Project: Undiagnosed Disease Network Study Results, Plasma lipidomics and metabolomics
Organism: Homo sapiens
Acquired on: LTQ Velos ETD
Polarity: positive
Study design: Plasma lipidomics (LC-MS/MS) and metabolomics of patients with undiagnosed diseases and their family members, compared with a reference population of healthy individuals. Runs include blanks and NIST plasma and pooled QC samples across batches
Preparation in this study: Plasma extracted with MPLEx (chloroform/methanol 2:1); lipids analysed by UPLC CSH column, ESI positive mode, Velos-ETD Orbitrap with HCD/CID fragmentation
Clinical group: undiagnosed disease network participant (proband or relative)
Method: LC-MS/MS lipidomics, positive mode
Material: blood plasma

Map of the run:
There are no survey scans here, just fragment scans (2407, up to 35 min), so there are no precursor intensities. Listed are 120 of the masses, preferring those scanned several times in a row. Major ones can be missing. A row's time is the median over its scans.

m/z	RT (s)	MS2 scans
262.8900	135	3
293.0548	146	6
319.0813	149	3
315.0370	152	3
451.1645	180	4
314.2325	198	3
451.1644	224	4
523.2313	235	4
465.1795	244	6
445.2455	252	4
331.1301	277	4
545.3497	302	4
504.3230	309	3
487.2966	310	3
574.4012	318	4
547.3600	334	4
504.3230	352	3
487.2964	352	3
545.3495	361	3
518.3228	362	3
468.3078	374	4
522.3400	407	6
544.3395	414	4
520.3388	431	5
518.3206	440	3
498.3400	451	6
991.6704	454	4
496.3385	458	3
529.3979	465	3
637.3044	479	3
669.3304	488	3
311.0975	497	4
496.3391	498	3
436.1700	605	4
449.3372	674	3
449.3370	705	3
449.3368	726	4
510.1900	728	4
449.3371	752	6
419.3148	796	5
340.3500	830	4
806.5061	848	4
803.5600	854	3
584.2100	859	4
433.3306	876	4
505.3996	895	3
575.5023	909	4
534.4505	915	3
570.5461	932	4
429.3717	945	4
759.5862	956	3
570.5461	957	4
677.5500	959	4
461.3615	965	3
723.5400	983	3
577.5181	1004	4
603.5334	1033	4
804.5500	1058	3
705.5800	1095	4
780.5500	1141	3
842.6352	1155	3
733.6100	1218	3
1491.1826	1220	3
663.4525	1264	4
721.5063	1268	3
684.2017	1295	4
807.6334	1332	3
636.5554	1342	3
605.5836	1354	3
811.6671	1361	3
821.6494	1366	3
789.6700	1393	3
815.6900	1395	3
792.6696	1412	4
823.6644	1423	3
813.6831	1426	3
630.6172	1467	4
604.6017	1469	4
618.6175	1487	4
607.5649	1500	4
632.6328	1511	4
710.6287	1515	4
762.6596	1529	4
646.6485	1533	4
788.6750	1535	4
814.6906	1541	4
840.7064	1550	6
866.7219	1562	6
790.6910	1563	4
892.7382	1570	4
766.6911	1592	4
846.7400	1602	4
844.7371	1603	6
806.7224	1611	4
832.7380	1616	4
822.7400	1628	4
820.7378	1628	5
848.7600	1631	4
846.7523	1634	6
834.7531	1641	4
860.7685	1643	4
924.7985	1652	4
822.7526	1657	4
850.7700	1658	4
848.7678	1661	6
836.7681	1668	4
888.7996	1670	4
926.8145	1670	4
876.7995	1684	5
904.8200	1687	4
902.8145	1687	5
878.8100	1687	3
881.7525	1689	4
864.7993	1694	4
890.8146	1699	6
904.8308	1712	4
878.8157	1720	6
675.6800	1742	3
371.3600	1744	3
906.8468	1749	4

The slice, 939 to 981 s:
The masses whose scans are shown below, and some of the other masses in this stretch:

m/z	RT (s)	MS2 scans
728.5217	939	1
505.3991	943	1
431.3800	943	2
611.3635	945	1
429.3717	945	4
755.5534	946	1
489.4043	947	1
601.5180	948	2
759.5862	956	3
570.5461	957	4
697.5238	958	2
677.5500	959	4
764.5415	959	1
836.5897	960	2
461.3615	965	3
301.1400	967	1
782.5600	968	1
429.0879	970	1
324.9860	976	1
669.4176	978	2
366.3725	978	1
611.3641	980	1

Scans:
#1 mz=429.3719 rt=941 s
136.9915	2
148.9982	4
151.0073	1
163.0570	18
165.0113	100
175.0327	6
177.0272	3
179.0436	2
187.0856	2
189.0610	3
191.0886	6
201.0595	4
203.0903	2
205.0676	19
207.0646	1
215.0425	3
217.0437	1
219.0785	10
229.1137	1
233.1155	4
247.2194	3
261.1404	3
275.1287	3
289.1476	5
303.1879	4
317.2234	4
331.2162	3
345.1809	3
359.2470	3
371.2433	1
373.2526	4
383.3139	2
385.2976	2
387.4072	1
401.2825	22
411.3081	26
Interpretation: The ion is C29H49O2+. A better scan would help confirm this. Much of the strong signal is not assigned to this ion.

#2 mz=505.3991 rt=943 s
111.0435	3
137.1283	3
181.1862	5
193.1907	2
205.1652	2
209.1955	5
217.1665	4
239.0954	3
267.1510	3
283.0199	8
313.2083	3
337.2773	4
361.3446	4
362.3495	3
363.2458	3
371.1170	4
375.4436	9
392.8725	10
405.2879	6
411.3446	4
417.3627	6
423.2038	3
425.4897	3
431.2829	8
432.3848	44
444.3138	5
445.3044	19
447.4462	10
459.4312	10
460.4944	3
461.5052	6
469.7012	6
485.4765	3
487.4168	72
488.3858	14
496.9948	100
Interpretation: Best ion formula, uncertain: C30H53N2O4+. A better scan would help confirm this. Much of the strong signal is not assigned to this ion.

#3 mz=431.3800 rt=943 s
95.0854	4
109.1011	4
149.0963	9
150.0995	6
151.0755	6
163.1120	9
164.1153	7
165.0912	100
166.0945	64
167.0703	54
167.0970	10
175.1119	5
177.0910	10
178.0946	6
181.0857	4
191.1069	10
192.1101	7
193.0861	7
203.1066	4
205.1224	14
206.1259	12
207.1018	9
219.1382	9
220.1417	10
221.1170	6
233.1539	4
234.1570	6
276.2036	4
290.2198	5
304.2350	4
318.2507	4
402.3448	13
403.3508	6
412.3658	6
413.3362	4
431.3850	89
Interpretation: Fragments with one fitting formula: 165.0912 C10H13O2+, 163.1120 C11H15O+, 151.0755 C9H11O2+, 149.0963 C10H13O+.

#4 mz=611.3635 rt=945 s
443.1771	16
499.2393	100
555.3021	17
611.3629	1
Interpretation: Best ion formula, uncertain: C40H52O3P+. (p = 0.66). Likely class: Benzene and substituted derivatives.
Fragment ions:
- 443.1771 C28H28O3P+
- 499.2393 C32H36O3P+
- 555.3021 C36H44O3P+ (C4H8 lost)
- 611.3629 C40H52O3P+ precursor
Candidates for C40H51O3P [M+H]+, with the chance of each:
- CC(C)(C)c1ccc(OP(Oc2ccc(-c3ccccc3)cc2)Oc2ccc(C(C)(C)C)cc2C(C)(C)C)c(C(C)(C)C)c1 (in silico) (10%)
- something else (90%)

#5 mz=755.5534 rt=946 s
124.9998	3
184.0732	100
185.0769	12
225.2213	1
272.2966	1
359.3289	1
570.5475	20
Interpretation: Formula candidates: C38H80N2O10P+, score 0.13.

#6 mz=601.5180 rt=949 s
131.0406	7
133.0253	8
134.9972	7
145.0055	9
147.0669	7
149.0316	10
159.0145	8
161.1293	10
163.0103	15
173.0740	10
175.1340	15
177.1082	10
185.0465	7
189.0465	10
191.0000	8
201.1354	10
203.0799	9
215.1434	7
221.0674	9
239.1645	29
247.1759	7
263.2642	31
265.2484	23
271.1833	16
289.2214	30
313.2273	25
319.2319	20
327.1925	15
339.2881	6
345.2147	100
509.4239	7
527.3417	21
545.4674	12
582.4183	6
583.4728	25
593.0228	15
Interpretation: Best ion formula, uncertain: C39H69O4+. Much of the strong signal is not assigned to this ion.

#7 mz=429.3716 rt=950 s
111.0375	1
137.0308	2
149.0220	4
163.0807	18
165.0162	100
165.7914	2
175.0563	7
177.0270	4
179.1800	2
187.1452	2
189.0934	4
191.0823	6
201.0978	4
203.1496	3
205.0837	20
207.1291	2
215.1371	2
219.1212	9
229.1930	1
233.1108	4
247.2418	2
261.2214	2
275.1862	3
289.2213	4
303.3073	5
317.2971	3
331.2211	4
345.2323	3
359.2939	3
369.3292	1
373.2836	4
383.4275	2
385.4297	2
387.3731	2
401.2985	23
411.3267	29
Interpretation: The ion is C29H49O2+. A better scan would help confirm this. Much of the strong signal is not assigned to this ion.

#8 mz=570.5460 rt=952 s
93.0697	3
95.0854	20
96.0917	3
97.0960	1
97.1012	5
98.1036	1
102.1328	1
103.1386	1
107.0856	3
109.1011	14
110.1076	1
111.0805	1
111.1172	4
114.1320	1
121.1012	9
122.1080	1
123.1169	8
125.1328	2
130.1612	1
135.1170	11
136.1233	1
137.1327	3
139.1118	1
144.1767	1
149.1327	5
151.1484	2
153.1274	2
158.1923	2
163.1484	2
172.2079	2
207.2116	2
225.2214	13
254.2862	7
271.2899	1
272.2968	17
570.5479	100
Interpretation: Fragments with one fitting formula: 163.1484 C12H19+, 153.1274 C10H17O+, 151.1484 C11H19+, 149.1327 C11H17+, 137.1327 C10H17+, 135.1170 C10H15+, 125.1328 C9H17+, 123.1169 C9H15+, 121.1012 C9H13+, 111.1172 C8H15+, 109.1011 C8H13+, 107.0856 C8H11+, 97.1012 C7H13+, 95.0854 C7H11+, 93.0697 C7H9+.

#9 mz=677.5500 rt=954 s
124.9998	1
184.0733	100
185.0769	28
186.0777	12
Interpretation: Likely inorganic or metal-containing ion. A better scan would help confirm this. (p = 0.78)

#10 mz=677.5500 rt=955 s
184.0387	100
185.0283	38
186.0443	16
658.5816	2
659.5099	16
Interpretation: Likely inorganic or metal-containing ion. A better scan would help confirm this. (p = 0.78)

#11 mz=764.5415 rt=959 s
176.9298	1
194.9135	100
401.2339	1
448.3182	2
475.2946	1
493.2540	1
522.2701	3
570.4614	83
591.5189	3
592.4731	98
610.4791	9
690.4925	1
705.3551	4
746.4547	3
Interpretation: Best ion formula, uncertain: C40H79NO10P+. A better scan would help confirm this.

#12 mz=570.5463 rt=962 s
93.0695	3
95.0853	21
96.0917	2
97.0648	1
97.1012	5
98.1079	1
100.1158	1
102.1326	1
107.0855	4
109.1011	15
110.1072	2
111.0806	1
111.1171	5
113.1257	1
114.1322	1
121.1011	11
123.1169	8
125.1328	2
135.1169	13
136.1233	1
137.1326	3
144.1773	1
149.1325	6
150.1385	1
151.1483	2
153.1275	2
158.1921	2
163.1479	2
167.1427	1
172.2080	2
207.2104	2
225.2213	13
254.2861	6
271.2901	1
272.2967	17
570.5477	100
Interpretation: Fragments with one fitting formula: 163.1479 C12H19+, 153.1275 C10H17O+, 151.1483 C11H19+, 149.1325 C11H17+, 137.1326 C10H17+, 135.1169 C10H15+, 125.1328 C9H17+, 123.1169 C9H15+, 121.1011 C9H13+, 111.1171 C8H15+, 109.1011 C8H13+, 107.0855 C8H11+, 97.1012 C7H13+, 95.0853 C7H11+, 93.0695 C7H9+.

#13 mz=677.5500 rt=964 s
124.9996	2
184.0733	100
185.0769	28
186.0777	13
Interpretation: Likely inorganic or metal-containing ion. A better scan would help confirm this. (p = 0.78)

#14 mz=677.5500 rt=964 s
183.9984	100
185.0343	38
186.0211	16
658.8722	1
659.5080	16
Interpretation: Best ion formula, uncertain: C37H76N2O6P+. What was isolated is the M+2 isotope of that ion.

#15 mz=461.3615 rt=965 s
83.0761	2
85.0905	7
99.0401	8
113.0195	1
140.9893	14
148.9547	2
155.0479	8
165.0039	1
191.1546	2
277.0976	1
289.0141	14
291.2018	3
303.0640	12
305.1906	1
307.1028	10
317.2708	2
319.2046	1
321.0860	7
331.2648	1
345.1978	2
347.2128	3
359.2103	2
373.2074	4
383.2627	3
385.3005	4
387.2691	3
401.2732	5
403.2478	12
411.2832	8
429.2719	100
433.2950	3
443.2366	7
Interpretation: Best ion formula, uncertain: C29H49O4+. A better scan would help confirm this. Much of the strong signal is not assigned to this ion.

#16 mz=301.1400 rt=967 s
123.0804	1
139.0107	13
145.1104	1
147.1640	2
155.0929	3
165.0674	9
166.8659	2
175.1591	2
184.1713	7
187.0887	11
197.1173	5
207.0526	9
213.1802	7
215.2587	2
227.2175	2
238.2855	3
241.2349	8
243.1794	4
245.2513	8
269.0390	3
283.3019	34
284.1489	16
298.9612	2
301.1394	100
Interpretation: The ion is C16H22NaO4+. Another ion of the same compound would help confirm this.

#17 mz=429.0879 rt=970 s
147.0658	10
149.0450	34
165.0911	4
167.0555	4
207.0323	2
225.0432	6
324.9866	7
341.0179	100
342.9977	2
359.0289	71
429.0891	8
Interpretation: Likely siloxane background ion. (p = 0.95)

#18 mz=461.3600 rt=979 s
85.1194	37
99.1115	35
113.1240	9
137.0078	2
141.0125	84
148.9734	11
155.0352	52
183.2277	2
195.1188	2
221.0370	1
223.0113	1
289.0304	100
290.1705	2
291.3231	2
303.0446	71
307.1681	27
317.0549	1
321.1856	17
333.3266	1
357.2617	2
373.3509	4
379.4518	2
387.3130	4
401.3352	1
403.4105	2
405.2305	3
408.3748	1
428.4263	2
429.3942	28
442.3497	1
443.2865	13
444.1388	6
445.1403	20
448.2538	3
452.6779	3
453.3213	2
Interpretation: Best ion formula, uncertain: C29H49O4+. A better scan would help confirm this. Much of the strong signal is not assigned to this ion.

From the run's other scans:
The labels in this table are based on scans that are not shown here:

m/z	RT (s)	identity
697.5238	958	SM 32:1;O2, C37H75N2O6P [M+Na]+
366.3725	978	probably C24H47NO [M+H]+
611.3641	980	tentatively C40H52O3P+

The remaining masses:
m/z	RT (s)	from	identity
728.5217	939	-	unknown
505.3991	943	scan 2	tentatively C30H53N2O4+ (the spectrum may be mixed)
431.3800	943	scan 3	unknown
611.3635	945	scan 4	tentatively C40H52O3P+
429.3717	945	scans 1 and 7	probably C29H49O2+ (the spectrum may be mixed)
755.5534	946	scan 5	unknown
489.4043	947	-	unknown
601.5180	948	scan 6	tentatively C39H69O4+ (the spectrum may be mixed)
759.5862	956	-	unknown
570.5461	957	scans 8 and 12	unknown
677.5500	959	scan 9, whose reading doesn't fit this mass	unknown
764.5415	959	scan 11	tentatively C40H79NO10P+
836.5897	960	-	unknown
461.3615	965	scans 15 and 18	tentatively C29H49O4+ (the spectrum may be mixed)
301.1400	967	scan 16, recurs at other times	probably C16H22NaO4+ (perhaps background, or a peak's tail)
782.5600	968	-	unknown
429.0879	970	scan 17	probably a siloxane background ion
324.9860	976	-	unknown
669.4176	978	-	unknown